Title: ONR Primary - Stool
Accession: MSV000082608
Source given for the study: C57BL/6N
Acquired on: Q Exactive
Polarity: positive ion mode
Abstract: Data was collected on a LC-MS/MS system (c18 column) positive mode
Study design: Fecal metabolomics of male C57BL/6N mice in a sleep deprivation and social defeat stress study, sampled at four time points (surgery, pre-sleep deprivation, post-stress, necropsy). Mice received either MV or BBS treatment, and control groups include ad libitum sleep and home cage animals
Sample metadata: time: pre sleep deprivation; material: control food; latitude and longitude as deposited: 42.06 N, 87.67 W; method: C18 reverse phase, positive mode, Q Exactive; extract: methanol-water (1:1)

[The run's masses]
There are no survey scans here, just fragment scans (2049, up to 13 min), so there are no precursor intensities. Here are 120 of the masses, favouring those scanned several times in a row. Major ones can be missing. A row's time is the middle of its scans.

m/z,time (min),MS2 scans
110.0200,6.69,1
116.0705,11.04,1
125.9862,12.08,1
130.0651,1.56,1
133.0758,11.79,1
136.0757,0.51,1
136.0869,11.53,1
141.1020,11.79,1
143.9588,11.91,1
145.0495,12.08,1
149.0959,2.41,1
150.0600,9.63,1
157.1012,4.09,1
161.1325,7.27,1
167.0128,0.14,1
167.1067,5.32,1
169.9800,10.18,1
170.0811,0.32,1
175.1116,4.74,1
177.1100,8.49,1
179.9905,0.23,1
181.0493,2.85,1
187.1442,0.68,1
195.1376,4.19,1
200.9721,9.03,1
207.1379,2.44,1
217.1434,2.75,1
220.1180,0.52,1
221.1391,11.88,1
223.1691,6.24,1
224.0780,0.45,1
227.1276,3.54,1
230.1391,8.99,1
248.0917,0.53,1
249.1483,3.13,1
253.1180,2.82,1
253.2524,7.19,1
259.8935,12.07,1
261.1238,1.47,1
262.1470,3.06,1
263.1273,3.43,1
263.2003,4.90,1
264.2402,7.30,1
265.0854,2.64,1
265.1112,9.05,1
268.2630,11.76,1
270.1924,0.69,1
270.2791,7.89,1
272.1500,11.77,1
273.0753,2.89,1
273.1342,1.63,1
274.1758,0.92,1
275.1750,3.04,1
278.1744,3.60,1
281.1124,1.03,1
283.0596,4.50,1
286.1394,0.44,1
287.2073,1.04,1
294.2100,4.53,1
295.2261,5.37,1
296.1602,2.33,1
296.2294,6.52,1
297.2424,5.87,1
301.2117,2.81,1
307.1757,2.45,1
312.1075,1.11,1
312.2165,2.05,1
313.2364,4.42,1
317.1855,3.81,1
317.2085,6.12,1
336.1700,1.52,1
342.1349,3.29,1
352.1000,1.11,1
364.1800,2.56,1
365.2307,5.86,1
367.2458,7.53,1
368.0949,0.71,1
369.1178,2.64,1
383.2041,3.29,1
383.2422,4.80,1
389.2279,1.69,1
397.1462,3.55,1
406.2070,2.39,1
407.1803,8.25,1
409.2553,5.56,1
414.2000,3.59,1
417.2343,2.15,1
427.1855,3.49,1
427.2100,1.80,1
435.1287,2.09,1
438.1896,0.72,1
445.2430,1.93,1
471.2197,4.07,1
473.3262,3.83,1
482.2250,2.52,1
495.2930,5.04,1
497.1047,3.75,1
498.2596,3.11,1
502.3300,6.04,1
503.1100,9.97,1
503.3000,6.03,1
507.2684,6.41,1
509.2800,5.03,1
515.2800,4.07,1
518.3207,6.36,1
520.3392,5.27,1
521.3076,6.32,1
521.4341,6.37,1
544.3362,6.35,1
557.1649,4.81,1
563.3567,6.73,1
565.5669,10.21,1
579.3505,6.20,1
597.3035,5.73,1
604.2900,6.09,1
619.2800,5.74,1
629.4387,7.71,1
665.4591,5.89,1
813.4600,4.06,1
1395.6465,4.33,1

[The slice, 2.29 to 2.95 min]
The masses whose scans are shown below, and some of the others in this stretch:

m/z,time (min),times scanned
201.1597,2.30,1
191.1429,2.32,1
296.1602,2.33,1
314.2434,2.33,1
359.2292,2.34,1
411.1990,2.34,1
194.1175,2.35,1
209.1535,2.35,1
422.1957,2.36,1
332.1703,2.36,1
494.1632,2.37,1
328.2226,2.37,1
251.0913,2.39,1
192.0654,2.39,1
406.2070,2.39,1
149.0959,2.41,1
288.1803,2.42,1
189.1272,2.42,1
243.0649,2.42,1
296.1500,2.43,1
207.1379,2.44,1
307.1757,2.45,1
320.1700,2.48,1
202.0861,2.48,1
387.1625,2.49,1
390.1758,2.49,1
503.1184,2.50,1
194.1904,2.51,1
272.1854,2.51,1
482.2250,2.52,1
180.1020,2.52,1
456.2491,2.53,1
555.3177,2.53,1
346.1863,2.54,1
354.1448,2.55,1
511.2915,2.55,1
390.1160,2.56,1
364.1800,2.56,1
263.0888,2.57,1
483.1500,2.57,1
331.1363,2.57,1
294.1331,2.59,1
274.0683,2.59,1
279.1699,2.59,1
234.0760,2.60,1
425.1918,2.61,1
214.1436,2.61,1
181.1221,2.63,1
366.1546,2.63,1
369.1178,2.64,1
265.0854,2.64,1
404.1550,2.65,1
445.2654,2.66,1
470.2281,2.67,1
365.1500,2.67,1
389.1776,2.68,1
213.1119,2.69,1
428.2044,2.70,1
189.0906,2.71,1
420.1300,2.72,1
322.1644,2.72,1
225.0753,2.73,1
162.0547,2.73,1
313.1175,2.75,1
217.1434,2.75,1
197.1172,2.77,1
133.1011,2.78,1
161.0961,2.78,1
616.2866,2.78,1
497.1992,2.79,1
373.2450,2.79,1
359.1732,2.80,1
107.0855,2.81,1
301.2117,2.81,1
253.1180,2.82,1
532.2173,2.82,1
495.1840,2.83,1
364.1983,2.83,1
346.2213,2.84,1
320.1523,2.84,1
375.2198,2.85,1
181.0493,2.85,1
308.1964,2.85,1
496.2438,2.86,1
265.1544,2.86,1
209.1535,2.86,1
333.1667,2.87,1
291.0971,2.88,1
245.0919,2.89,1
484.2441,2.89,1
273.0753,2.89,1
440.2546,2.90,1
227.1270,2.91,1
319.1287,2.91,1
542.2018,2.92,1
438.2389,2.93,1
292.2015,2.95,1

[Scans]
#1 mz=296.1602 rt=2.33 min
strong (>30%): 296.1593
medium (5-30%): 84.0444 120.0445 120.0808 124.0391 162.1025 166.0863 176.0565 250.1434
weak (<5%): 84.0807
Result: Ion formula probably C14H22N3O4+.
Peak assignments:
  m/z 84.0444 C4H6NO+
  m/z 84.0807 C5H10N+
  m/z 120.0445 C7H6NO+
  m/z 120.0808 C8H10N+
  m/z 124.0391 C6H6NO2+
  m/z 162.1025 C9H12N3+
  m/z 166.0863 C9H12NO2+
  m/z 296.1593 C14H22N3O4+ precursor

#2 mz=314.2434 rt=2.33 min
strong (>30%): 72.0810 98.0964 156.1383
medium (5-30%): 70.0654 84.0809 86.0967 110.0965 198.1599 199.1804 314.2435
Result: Ion formula probably C16H32N3O3+.
Peak assignments:
  m/z 70.0654 C4H8N+
  m/z 72.0810 C4H10N+
  m/z 84.0809 C5H10N+
  m/z 86.0967 C5H12N+
  m/z 98.0964 C6H12N+
  m/z 110.0965 C7H12N+
  m/z 156.1383 C9H18NO+
  m/z 198.1599 C10H20N3O+
  m/z 199.1804 C11H23N2O+
  m/z 314.2435 C16H32N3O3+ precursor

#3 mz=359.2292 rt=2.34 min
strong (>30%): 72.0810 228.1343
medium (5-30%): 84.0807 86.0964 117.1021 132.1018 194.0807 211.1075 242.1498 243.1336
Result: [M+H]+ of C16H30N4O5; a weak lead is Val-Gln-Ile, CCC(C)C(NC(=O)C(CCC(N)=O)NC(=O)C(N)C(C)C)C(=O)O or something close to it.
Peak assignments:
  m/z 72.0810 C4H10N+
  m/z 84.0807 C5H10N+
  m/z 86.0964 C5H12N+
  m/z 117.1021 C5H13N2O+
  m/z 132.1018 C6H14NO2+
  m/z 194.0807 C10H12NO3+
  m/z 211.1075 C10H15N2O3+
  m/z 228.1343 C10H18N3O3+
  m/z 242.1498 C11H20N3O3+
  m/z 243.1336 C11H19N2O4+
Possible structures for C16H30N4O5 [M+H]+ (probability):
  Val-Gln-Ile, CCC(C)C(NC(=O)C(CCC(N)=O)NC(=O)C(N)C(C)C)C(=O)O: 15%
  Val-Gln-Leu, CC(C)CC(NC(=O)C(CCC(N)=O)NC(=O)C(N)C(C)C)C(=O)O: 13%
  other: 72%

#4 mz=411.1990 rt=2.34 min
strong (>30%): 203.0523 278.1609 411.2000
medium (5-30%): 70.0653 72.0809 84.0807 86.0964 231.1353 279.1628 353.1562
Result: Neutral losses: C6H12O6 to 231.1353. By mass alone: 86.0964 C5H12N+, 84.0807 C5H10N+, 72.0809 C4H10N+, 70.0653 C4H8N+. Possible markers: 86.0964 (leucine or isoleucine immonium), 84.0807 (lysine or pipecolate immonium), 70.0653 (proline immonium).

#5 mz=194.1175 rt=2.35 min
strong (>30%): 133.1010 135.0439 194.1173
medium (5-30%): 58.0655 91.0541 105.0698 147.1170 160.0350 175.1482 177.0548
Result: Likely formula C11H15NO2 ([M+H]+, ion C11H16NO2+).
Peak assignments:
  m/z 58.0655 C3H8N+
  m/z 91.0541 C7H7+
  m/z 105.0698 C8H9+ (loss of C3H7NO2)
  m/z 133.1010 C10H13+ (loss of CH3NO2)
  m/z 135.0439 C8H7O2+ (loss of C3H9N)
  m/z 194.1173 C11H16NO2+ precursor

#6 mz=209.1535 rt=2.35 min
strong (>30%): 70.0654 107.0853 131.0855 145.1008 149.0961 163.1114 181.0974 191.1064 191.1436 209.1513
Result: Neutral losses: H2O to 191.1436, C2H6O to 163.1114. By mass alone: 149.0961 C10H13O+, 107.0853 C8H11+.

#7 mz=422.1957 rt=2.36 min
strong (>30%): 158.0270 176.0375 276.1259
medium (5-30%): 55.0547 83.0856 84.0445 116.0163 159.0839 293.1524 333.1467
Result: Likely formula C17H31N3O7S ([M+H]+, ion C17H32N3O7S+).
Peak assignments:
  m/z 55.0547 C4H7+
  m/z 83.0856 C6H11+
  m/z 84.0445 C4H6NO+
  m/z 116.0163 C4H6NOS+
  m/z 158.0270 C6H8NO2S+
  m/z 159.0839 C8H15OS+
  m/z 176.0375 C6H10NO3S+
  m/z 276.1259 C12H22NO4S+
  m/z 293.1524 C12H25N2O4S+
  m/z 333.1467 C14H25N2O5S+ (loss of C3H7NO2)

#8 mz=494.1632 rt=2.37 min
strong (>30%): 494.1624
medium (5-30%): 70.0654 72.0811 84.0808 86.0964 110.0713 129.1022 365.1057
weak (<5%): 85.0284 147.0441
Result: By mass alone: 129.1022 C6H13N2O+, 110.0713 C5H8N3+, 86.0964 C5H12N+, 85.0284 C4H5O2+, 84.0808 C5H10N+, 72.0811 C4H10N+, 70.0654 C4H8N+. Possible markers: 110.0713 (histidine immonium), 86.0964 (leucine or isoleucine immonium), 84.0808 (lysine or pipecolate immonium).

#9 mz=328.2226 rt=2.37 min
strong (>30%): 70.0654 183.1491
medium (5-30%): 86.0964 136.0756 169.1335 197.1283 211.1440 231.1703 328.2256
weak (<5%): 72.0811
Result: Likely formula C16H29N3O4 ([M+H]+, ion C16H30N3O4+).
Peak assignments:
  m/z 70.0654 C4H8N+
  m/z 72.0811 C4H10N+
  m/z 86.0964 C5H12N+
  m/z 136.0756 C8H10NO+
  m/z 169.1335 C9H17N2O+
  m/z 183.1491 C10H19N2O+
  m/z 197.1283 C10H17N2O2+
  m/z 211.1440 C11H19N2O2+
  m/z 231.1703 C11H23N2O3+ (loss of C5H7NO)
  m/z 328.2256 C16H30N3O4+ precursor
Possible structures for C16H29N3O4 [M+H]+ (probability):
  Ile-Pro-Val, CCC(C)C(N)C(=O)N1CCCC1C(=O)NC(C(=O)O)C(C)C: 28%
  Leu-Pro-Val, CC(C)CC(N)C(=O)N1CCCC1C(=O)NC(C(=O)O)C(C)C: 10%
  CCC(C)C(NC(=O)C1CCCN1C(=O)C(N)C(C)C)C(=O)O: 3%
  other: 59%

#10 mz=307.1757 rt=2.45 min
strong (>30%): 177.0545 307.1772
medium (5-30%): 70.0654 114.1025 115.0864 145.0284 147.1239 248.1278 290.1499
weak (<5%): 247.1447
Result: Likely formula C15H22N4O3 ([M+H]+, ion C15H23N4O3+).
Peak assignments:
  m/z 70.0654 C4H8N+
  m/z 114.1025 C5H12N3+
  m/z 115.0864 C5H11N2O+
  m/z 145.0284 C9H5O2+
  m/z 147.1239 C5H15N4O+
  m/z 177.0545 C10H9O3+
  m/z 247.1447 C14H19N2O2+ (loss of CH4N2O)
  m/z 248.1278 C14H18NO3+ (loss of CH5N3)
  m/z 290.1499 C15H20N3O3+ (loss of NH3)
  m/z 307.1772 C15H23N4O3+ precursor

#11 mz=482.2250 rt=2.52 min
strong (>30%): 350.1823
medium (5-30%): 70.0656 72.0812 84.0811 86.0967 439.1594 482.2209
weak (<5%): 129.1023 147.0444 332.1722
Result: Ion formula probably C24H33N3NaO6+. This ion alone may not settle the call.
Peak assignments:
  m/z 70.0656 C4H8N+
  m/z 72.0812 C4H10N+
  m/z 84.0811 C5H10N+
  m/z 86.0967 C5H12N+
  m/z 129.1023 C6H13N2O+
  m/z 147.0444 C9H7O2+
  m/z 332.1722 C19H23N3NaO+
  m/z 350.1823 C19H25N3NaO2+
  m/z 482.2209 C24H33N3NaO6+ precursor

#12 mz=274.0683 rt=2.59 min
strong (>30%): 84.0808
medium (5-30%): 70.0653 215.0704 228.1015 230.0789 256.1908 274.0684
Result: Composition C12H13NNaO5+; not identified further. This ion alone may not settle the call.
Peak assignments:
  m/z 70.0653 C4H8N+
  m/z 84.0808 C5H10N+
  m/z 230.0789 C11H13NNaO3+ (loss of CO2)
  m/z 274.0684 C12H13NNaO5+ precursor

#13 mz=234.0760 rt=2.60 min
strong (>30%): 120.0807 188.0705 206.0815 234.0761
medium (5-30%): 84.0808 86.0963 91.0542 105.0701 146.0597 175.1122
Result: [M+H-H2O]+ of C12H13NO5; best candidate, uncertain: n-carboxyacetyl-d-phenylalanine, O=C(O)CC(=O)NC(Cc1ccccc1)C(=O)O. Likely class: Carboxylic acids and derivatives.
Peak assignments:
  m/z 91.0542 C7H7+
  m/z 105.0701 C8H9+
  m/z 120.0807 C8H10N+
  m/z 146.0597 C9H8NO+ (loss of C3H4O3)
  m/z 188.0705 C11H10NO2+ (loss of CH2O2)
  m/z 206.0815 C11H12NO3+ (loss of CO)
  m/z 234.0761 C12H12NO4+ precursor
Possible structures for C12H13NO5 [M+H-H2O]+ (probability):
  n-carboxyacetyl-d-phenylalanine, O=C(O)CC(=O)NC(Cc1ccccc1)C(=O)O: 51%
  other: 49%

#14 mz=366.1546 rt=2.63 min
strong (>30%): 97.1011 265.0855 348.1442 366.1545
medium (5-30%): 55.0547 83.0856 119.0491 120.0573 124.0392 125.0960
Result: Ion formula probably C18H24NO7+.
Peak assignments:
  m/z 55.0547 C4H7+
  m/z 83.0856 C6H11+
  m/z 97.1011 C7H13+
  m/z 119.0491 C8H7O+
  m/z 120.0573 C8H8O+•
  m/z 124.0392 C6H6NO2+
  m/z 125.0960 C8H13O+
  m/z 265.0855 C17H13O3+
  m/z 348.1442 C18H22NO6+ (loss of H2O)
  m/z 366.1545 C18H24NO7+ precursor
Possible structures for C18H23NO7 [M+H]+ (probability):
  O=C(O)CCCCCCCC(=O)Oc1cccc(C(=O)NCC(=O)O)c1 (in silico): 13%
  other: 87%

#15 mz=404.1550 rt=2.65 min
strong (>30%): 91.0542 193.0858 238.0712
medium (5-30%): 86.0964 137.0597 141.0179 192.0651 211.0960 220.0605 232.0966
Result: Ion formula probably C17H26NO10+.
Peak assignments:
  m/z 86.0964 C5H12N+
  m/z 91.0542 C7H7+
  m/z 137.0597 C8H9O2+
  m/z 141.0179 C6H5O4+
  m/z 192.0651 C10H10NO3+
  m/z 193.0858 C11H13O3+
  m/z 211.0960 C11H15O4+
  m/z 220.0605 C11H10NO4+
  m/z 238.0712 C11H12NO5+

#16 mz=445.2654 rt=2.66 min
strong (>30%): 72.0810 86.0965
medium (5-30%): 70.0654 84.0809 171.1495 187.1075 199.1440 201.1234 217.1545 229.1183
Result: Likely formula C20H36N4O7 ([M+H]+, ion C20H37N4O7+).
Peak assignments:
  m/z 70.0654 C4H8N+
  m/z 72.0810 C4H10N+
  m/z 84.0809 C5H10N+
  m/z 86.0965 C5H12N+
  m/z 171.1495 C9H19N2O+
  m/z 187.1075 C8H15N2O3+
  m/z 199.1440 C10H19N2O2+
  m/z 201.1234 C9H17N2O3+
  m/z 217.1545 C10H21N2O3+
  m/z 229.1183 C10H17N2O4+
Possible structures for C20H36N4O7 [M+H]+ (probability):
  CCC(C)C(NC(=O)C(CC(=O)O)NC(=O)C(NC(=O)C(N)C(C)C)C(C)C)C(=O)O (in silico): 9%
  CCC(C)C(NC(=O)C(NC(=O)C(N)C(C)C)C(C)C)C(=O)NC(CC(=O)O)C(=O)O: 6%
  CC(C)CC(NC(=O)C(CC(=O)O)NC(=O)C(NC(=O)C(N)C(C)C)C(C)C)C(=O)O (in silico): 5%
  other: 80%

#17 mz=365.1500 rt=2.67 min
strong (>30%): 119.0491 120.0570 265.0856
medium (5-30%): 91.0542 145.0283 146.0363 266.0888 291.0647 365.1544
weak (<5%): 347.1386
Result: Ion formula probably C16H26N2NaO4S+. This ion alone may not settle the call.
Peak assignments:
  m/z 91.0542 C7H7+
  m/z 119.0491 C8H7O+
  m/z 120.0570 C8H8O+•
  m/z 145.0283 C9H5O2+
  m/z 146.0363 C9H6O2+•
  m/z 265.0856 C12H18NaO3S+
  m/z 347.1386 C16H24N2NaO3S+ (loss of H2O)
  m/z 365.1544 C16H26N2NaO4S+ precursor

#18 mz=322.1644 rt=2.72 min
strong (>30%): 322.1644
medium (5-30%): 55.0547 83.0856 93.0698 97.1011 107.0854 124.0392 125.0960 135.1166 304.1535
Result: Composition C17H24NO5+; not identified further.
Peak assignments:
  m/z 55.0547 C4H7+
  m/z 83.0856 C6H11+
  m/z 93.0698 C7H9+
  m/z 97.1011 C7H13+
  m/z 107.0854 C8H11+
  m/z 124.0392 C6H6NO2+
  m/z 125.0960 C8H13O+
  m/z 135.1166 C10H15+
  m/z 304.1535 C17H22NO4+ (loss of H2O)
  m/z 322.1644 C17H24NO5+ precursor

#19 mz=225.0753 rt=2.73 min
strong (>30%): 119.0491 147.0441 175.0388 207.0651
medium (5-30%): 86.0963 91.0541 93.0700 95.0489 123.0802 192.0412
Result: [M+H]+ of C11H12O5. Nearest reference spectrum Sinapic acid, c1c(C=CC(=O)O)cc(OC)c(O)c1OC; the fit is partial, so an isomer is as likely.
Peak assignments:
  m/z 91.0541 C7H7+
  m/z 93.0700 C7H9+
  m/z 119.0491 C8H7O+
  m/z 147.0441 C9H7O2+ (loss of C2H6O3)
  m/z 175.0388 C10H7O3+
  m/z 192.0412 C10H8O4+•
  m/z 207.0651 C11H11O4+ (loss of H2O)

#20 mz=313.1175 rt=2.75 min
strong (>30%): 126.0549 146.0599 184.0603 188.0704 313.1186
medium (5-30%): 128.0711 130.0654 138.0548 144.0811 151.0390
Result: Likely formula C17H16N2O4 ([M+H]+, ion C17H17N2O4+).
Peak assignments:
  m/z 126.0549 C6H8NO2+
  m/z 128.0711 C6H10NO2+
  m/z 130.0654 C9H8N+
  m/z 138.0548 C7H8NO2+
  m/z 144.0811 C10H10N+
  m/z 146.0599 C9H8NO+
  m/z 151.0390 C8H7O3+
  m/z 184.0603 C8H10NO4+
  m/z 188.0704 C11H10NO2+
  m/z 313.1186 C17H17N2O4+ precursor
Possible structures for C17H16N2O4 [M+H]+ (probability):
  Calipyridone C, Cc1cc(O)cc(=O)n1C(Cc1c[nH]c2ccccc12)C(=O)O: 50%
  2-(2,6-dihydroxyanilino)-3-(1H-indol-3-yl)propanoic acid, O=C(O)C(Cc1c[nH]c2ccccc12)Nc1c(O)cccc1O: 3%
  other: 47%

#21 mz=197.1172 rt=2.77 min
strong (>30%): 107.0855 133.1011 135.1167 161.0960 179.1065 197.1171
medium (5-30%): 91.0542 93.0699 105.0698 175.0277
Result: Neutral formula C11H16O3 ([M+H]+); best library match Loliolide, SMILES CC1(C)CC(O)CC2(C)OC(=O)C=C12.
Peak assignments:
  m/z 91.0542 C7H7+
  m/z 93.0699 C7H9+
  m/z 105.0698 C8H9+ (loss of C3H8O3)
  m/z 107.0855 C8H11+ (loss of C3H6O3)
  m/z 133.1011 C10H13+ (loss of CH2O2 + H2O)
  m/z 135.1167 C10H15+ (loss of CH2O3)
  m/z 161.0960 C11H13O+ (loss of 2 H2O)
  m/z 179.1065 C11H15O2+ (loss of H2O)
  m/z 197.1171 C11H17O3+ precursor

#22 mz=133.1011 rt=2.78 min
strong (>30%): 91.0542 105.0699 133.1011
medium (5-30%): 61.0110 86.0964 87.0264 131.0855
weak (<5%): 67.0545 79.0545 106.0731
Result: Formula only (level 4): ion C10H13+; adduct uncertain.
Peak assignments:
  m/z 67.0545 C5H7+ (loss of C5H6)
  m/z 79.0545 C6H7+ (loss of C4H6)
  m/z 91.0542 C7H7+ (loss of C3H6)
  m/z 105.0699 C8H9+ (loss of C2H4)
  m/z 133.1011 C10H13+ precursor

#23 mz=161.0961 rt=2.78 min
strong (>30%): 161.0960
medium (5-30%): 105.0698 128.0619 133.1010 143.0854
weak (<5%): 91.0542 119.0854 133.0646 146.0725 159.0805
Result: Appears at about the same time as scan 21, and together they fit one molecule, C11H16O3, as [M+H]+ there and [M+H-2H2O]+ here. That would make the ion C11H13O+.
Peak assignments:
  m/z 91.0542 C7H7+ (loss of C4H6O)
  m/z 105.0698 C8H9+ (loss of C3H4O)
  m/z 119.0854 C9H11+ (loss of C2H2O)
  m/z 128.0619 C10H8+•
  m/z 133.0646 C9H9O+ (loss of C2H4)
  m/z 133.1010 C10H13+ (loss of CO)
  m/z 143.0854 C11H11+ (loss of H2O)
  m/z 146.0725 C10H10O+•
  m/z 161.0960 C11H13O+ precursor

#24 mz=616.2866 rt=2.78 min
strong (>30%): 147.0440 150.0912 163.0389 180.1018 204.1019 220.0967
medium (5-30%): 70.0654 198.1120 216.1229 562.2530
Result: Likely formula C31H41N3O10 ([M+H]+, ion C31H42N3O10+).
Peak assignments:
  m/z 70.0654 C4H8N+
  m/z 147.0440 C9H7O2+
  m/z 150.0912 C9H12NO+
  m/z 163.0389 C9H7O3+
  m/z 180.1018 C10H14NO2+
  m/z 198.1120 C10H16NO3+
  m/z 204.1019 C12H14NO2+
  m/z 216.1229 C10H18NO4+
  m/z 220.0967 C12H14NO3+
  m/z 562.2530 C31H36N3O7+ (loss of 3 H2O)
Possible structures for C31H41N3O10 [M+H]+ (probability):
  O=C(C=Cc1ccc(O)cc1)NCCCN(CCCCNCC(=O)C(O)C(O)C(O)CO)C(=O)C=Cc1ccc(O)c(O)c1 (in silico): 12%
  other: 88%

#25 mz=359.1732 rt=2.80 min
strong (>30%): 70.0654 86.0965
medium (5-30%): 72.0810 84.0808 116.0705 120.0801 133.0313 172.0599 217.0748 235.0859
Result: By mass alone: 120.0801 C8H10N+, 116.0705 C5H10NO2+, 86.0965 C5H12N+, 84.0808 C5H10N+, 72.0810 C4H10N+, 70.0654 C4H8N+. Possible markers: 120.0801 (phenylalanine immonium), 86.0965 (leucine or isoleucine immonium), 84.0808 (lysine or pipecolate immonium).

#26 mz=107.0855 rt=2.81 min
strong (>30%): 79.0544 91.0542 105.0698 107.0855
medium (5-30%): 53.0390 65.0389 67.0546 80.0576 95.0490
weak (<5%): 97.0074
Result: Composition C8H11+; not identified further.
Peak assignments:
  m/z 53.0390 C4H5+ (loss of C4H6)
  m/z 65.0389 C5H5+ (loss of C3H6)
  m/z 67.0546 C5H7+ (loss of C3H4)
  m/z 79.0544 C6H7+ (loss of C2H4)
  m/z 91.0542 C7H7+ (loss of CH4)
  m/z 107.0855 C8H11+ precursor

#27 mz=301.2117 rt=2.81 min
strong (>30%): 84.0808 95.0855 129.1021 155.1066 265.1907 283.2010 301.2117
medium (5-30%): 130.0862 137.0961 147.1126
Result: Likely formula C15H28N2O4 ([M+H]+, ion C15H29N2O4+).
Peak assignments:
  m/z 84.0808 C5H10N+
  m/z 95.0855 C7H11+
  m/z 129.1021 C6H13N2O+
  m/z 130.0862 C6H12NO2+
  m/z 137.0961 C9H13O+
  m/z 147.1126 C6H15N2O2+
  m/z 155.1066 C9H15O2+
  m/z 265.1907 C15H25N2O2+ (loss of 2 H2O)
  m/z 283.2010 C15H27N2O3+ (loss of H2O)
  m/z 301.2117 C15H29N2O4+ precursor
Possible structures for C15H28N2O4 [M+H]+ (probability):
  6-amino-2-(4-oxononanoylamino)hexanoic acid, CCCCCC(=O)CCC(=O)NC(CCCCN)C(=O)O: 12%
  6-amino-2-(8-oxononanoylamino)hexanoic acid, CC(=O)CCCCCCC(=O)NC(CCCCN)C(=O)O: 10%
  other: 78%

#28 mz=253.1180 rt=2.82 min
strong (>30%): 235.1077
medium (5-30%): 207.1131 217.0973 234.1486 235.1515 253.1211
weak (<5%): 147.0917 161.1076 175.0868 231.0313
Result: Likely formula C12H16N2O4 ([M+H]+, ion C12H17N2O4+).
Peak assignments:
  m/z 147.0917 C9H11N2+
  m/z 161.1076 C10H13N2+ (loss of C2H4O4)
  m/z 175.0868 C10H11N2O+ (loss of C2H6O3)
  m/z 207.1131 C11H15N2O2+ (loss of CH2O2)
  m/z 217.0973 C12H13N2O2+ (loss of 2 H2O)
  m/z 235.1077 C12H15N2O3+ (loss of H2O)
  m/z 253.1211 C12H17N2O4+ precursor
Possible structures for C12H16N2O4 [M+H]+ (probability):
  3-ethyl-2,5-pyrazinedipropanoic acid, CCc1nc(CCC(=O)O)cnc1CCC(=O)O: 32%
  Cc1nc(CCC(=O)O)c(C)nc1CCC(=O)O: 13%
  OCC1Cc2nc3c(nc2CO1)C(CO)OCC3: 5%
  other: 50%

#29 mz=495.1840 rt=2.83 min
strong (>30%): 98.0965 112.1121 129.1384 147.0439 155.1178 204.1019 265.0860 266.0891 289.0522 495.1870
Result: By mass alone: 155.1178 C8H15N2O+, 129.1384 C7H17N2+, 112.1121 C7H14N+, 98.0965 C6H12N+.

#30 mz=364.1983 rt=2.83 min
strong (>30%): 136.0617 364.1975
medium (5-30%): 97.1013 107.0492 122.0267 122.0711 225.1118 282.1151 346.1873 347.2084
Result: Likely formula C17H25N5O4 ([M+H]+, ion C17H26N5O4+).
Peak assignments:
  m/z 97.1013 C7H13+
  m/z 107.0492 C7H7O+
  m/z 122.0711 C6H8N3+
  m/z 136.0617 C5H6N5+
  m/z 225.1118 C12H17O4+
  m/z 346.1873 C17H24N5O3+ (loss of H2O)
  m/z 364.1975 C17H26N5O4+ precursor
Possible structures for C17H25N5O4 [M+H]+ (probability):
  COC1C(O)C(CO)OC1n1cnc2c(NC3CCCCC3)ncnc21: 7%
  OCC1OC(n2cnc3c(NC4CCCCCC4)ncnc32)C(O)C1O: 5%
  other: 88%

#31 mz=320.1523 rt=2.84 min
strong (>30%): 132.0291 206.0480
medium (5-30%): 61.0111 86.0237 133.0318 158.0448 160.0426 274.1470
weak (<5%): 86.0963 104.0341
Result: Likely formula C14H25NO5S ([M+H]+, ion C14H26NO5S+).
Peak assignments:
  m/z 61.0111 C2H5S+
  m/z 86.0237 C3H4NO2+
  m/z 86.0963 C5H12N+
  m/z 104.0341 C3H6NO3+
  m/z 132.0291 C4H6NO4+
  m/z 158.0448 C6H8NO4+
  m/z 160.0426 C6H10NO2S+
  m/z 206.0480 C7H12NO4S+
  m/z 274.1470 C13H24NO3S+ (loss of CH2O2)
Possible structures for C14H25NO5S [M+H]+ (probability):
  CCCCCC(=O)CC(NC(CCSC)C(=O)O)C(=O)O (in silico): 17%
  other: 83%

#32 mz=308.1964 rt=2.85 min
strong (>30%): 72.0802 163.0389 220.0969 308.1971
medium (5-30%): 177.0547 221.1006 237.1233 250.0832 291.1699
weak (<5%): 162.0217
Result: Composition C16H26N3O3+; not identified further.
Peak assignments:
  m/z 72.0802 C4H10N+
  m/z 163.0389 C9H7O3+
  m/z 177.0547 C10H9O3+
  m/z 220.0969 C12H14NO3+ (loss of C4H12N2)
  m/z 237.1233 C12H17N2O3+ (loss of C4H9N)
  m/z 291.1699 C16H23N2O3+ (loss of NH3)
  m/z 308.1971 C16H26N3O3+ precursor

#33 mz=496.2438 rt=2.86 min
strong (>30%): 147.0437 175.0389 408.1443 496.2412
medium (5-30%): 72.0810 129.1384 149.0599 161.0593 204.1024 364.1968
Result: Likely formula C27H33N3O6 ([M+H]+, ion C27H34N3O6+).
Peak assignments:
  m/z 72.0810 C4H10N+
  m/z 129.1384 C7H17N2+
  m/z 147.0437 C9H7O2+
  m/z 149.0599 C9H9O2+
  m/z 161.0593 C10H9O2+
  m/z 175.0389 C10H7O3+
  m/z 204.1024 C12H14NO2+
  m/z 408.1443 C23H22NO6+ (loss of C4H12N2)
  m/z 496.2412 C27H34N3O6+ precursor

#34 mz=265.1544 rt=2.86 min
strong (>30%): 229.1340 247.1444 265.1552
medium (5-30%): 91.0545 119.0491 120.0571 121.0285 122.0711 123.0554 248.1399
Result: Composition C14H21N2O3+; not identified further.
Peak assignments:
  m/z 91.0545 C7H7+
  m/z 119.0491 C8H7O+
  m/z 120.0571 C8H8O+•
  m/z 121.0285 C7H5O2+
  m/z 123.0554 C6H7N2O+
  m/z 229.1340 C14H17N2O+ (loss of 2 H2O)
  m/z 247.1444 C14H19N2O2+ (loss of H2O)
  m/z 265.1552 C14H21N2O3+ precursor

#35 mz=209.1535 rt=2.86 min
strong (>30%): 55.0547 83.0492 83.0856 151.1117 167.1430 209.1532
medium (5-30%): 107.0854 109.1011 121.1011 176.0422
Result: Precursor ion composition C13H21O2+; no structure assigned.
Peak assignments:
  m/z 55.0547 C4H7+
  m/z 83.0492 C5H7O+
  m/z 83.0856 C6H11+
  m/z 107.0854 C8H11+
  m/z 109.1011 C8H13+
  m/z 121.1011 C9H13+ (loss of C4H8O2)
  m/z 151.1117 C10H15O+ (loss of C3H6O)
  m/z 167.1430 C11H19O+ (loss of C2H2O)
  m/z 209.1532 C13H21O2+ precursor

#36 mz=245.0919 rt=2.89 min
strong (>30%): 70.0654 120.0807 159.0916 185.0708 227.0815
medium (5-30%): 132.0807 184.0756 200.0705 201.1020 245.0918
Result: Composition C13H13N2O3+; not identified further.
Peak assignments:
  m/z 70.0654 C4H8N+
  m/z 120.0807 C8H10N+
  m/z 132.0807 C9H10N+
  m/z 159.0916 C10H11N2+ (loss of C3H2O3)
  m/z 184.0756 C12H10NO+ (loss of CH3NO2)
  m/z 185.0708 C11H9N2O+ (loss of C2H4O2)
  m/z 200.0705 C12H10NO2+ (loss of CH3NO)
  m/z 201.1020 C12H13N2O+ (loss of CO2)
  m/z 227.0815 C13H11N2O2+ (loss of H2O)
  m/z 245.0918 C13H13N2O3+ precursor

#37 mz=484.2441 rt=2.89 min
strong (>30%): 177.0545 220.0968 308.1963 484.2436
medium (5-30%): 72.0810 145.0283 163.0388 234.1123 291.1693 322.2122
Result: Formula C26H33N3O6, ion [M+H]+. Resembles Caffeoyl,feruloyl-spermidine (COc1cc(C=CC(=O)NCCCCNCCCNC(=O)C=Cc2ccc(O)c(O)c2)ccc1O) but not peak for peak; possibly an isomer.
Peak assignments:
  m/z 163.0388 C9H7O3+
  m/z 177.0545 C10H9O3+
  m/z 220.0968 C12H14NO3+
  m/z 291.1693 C16H23N2O3+
  m/z 308.1963 C16H26N3O3+
  m/z 322.2122 C17H28N3O3+
  m/z 484.2436 C26H34N3O6+ precursor

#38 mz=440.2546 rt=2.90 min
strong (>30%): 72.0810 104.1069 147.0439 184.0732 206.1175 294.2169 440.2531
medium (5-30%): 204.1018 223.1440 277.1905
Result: Formula only (level 4): C25H33N3O4, [M+H]+.
Peak assignments:
  m/z 72.0810 C4H10N+
  m/z 104.1069 C5H14NO+
  m/z 147.0439 C9H7O2+
  m/z 204.1018 C12H14NO2+
  m/z 206.1175 C12H16NO2+
  m/z 223.1440 C12H19N2O2+
  m/z 277.1905 C16H25N2O2+
  m/z 294.2169 C16H28N3O2+
  m/z 440.2531 C25H34N3O4+ precursor

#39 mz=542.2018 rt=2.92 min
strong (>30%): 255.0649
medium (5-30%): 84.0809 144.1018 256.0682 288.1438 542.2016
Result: Composition C28H32NO10+; not identified further.
Peak assignments:
  m/z 84.0809 C5H10N+
  m/z 144.1018 C7H14NO2+
  m/z 255.0649 C15H11O4+
  m/z 288.1438 C13H22NO6+
  m/z 542.2016 C28H32NO10+ precursor

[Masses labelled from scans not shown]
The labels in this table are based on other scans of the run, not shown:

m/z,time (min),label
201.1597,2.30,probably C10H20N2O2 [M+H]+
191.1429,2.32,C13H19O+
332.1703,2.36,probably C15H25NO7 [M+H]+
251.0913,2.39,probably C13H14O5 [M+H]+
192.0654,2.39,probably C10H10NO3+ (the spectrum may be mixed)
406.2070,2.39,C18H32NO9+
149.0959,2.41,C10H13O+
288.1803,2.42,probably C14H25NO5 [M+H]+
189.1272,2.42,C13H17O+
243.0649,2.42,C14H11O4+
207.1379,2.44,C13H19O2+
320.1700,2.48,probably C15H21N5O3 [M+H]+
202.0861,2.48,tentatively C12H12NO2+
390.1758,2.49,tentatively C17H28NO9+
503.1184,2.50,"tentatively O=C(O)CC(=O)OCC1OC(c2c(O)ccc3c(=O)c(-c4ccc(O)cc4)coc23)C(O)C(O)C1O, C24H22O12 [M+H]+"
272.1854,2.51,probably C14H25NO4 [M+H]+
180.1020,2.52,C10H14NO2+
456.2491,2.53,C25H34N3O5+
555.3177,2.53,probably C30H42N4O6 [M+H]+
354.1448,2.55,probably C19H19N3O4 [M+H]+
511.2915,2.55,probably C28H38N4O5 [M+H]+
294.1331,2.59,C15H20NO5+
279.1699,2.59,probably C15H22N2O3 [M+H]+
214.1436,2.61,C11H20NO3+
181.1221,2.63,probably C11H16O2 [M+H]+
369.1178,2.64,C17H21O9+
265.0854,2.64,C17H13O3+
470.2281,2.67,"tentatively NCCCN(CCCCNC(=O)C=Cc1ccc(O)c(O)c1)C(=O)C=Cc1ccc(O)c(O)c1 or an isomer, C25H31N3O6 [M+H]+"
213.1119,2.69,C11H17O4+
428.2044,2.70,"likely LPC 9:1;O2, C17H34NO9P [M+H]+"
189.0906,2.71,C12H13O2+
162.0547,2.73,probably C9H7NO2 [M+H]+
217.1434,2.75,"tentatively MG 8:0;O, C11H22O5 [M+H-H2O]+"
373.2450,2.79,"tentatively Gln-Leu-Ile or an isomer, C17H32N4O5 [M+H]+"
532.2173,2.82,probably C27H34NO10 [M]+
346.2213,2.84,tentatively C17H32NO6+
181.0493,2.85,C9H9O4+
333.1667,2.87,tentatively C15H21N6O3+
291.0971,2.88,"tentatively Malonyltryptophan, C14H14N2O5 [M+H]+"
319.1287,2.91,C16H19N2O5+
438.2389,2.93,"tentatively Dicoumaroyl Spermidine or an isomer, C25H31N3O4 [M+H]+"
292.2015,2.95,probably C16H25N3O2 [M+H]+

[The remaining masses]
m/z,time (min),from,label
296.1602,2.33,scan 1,tentatively C14H22N3O4+
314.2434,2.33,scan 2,tentatively C16H32N3O3+
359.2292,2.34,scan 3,"tentatively Val-Gln-Ile or an isomer, C16H30N4O5 [M+H]+"
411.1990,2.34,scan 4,no label
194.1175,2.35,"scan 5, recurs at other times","probably C11H15NO2 [M+H]+ (perhaps background, or a peak's tail)"
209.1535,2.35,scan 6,no label
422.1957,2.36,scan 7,probably C17H31N3O7S [M+H]+
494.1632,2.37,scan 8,no label
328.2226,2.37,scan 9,probably C16H29N3O4 [M+H]+
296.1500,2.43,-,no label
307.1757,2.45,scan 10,probably C15H22N4O3 [M+H]+
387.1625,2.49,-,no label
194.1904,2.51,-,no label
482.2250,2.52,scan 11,tentatively C24H33N3NaO6+
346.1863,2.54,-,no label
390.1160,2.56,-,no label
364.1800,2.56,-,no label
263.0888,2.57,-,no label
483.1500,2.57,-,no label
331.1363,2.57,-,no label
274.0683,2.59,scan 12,probably C12H13NNaO5+
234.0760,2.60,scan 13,"tentatively n-carboxyacetyl-d-phenylalanine, C12H13NO5 [M+H-H2O]+"
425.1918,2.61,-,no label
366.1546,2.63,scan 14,tentatively C18H24NO7+
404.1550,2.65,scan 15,tentatively C17H26NO10+
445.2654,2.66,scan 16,probably C20H36N4O7 [M+H]+
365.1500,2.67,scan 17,tentatively C16H26N2NaO4S+
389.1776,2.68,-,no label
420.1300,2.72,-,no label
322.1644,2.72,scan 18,C17H24NO5+
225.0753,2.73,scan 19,"tentatively Sinapic acid or an isomer, C11H12O5 [M+H]+"
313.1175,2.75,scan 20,probably C17H16N2O4 [M+H]+
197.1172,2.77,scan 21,"putatively Loliolide, C11H16O3 [M+H]+"
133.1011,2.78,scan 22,C10H13+
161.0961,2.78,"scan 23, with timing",probably [M+H-2H2O]+ of the molecule that gives 197.1172 (putatively Loliolide)
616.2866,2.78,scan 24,probably C31H41N3O10 [M+H]+
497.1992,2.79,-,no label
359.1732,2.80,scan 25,no label
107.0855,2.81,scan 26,C8H11+
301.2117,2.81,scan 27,probably C15H28N2O4 [M+H]+
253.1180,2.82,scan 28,probably C12H16N2O4 [M+H]+
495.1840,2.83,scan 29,no label
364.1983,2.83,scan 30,probably C17H25N5O4 [M+H]+
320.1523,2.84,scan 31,probably C14H25NO5S [M+H]+
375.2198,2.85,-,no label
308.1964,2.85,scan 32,C16H26N3O3+
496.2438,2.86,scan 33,probably C27H33N3O6 [M+H]+
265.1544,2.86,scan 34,C14H21N2O3+
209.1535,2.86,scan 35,C13H21O2+
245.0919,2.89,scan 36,C13H13N2O3+
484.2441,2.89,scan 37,"tentatively Caffeoyl,feruloyl-spermidine or an isomer, C26H33N3O6 [M+H]+"
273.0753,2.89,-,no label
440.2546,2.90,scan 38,probably C25H33N3O4 [M+H]+
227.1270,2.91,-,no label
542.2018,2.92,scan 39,C28H32NO10+

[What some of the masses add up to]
- At 2.77 min, 2 masses probably come from one molecule, putatively Loliolide (C11H16O3): 197.1172 [M+H]+ and 161.0961 [M+H-2H2O]+.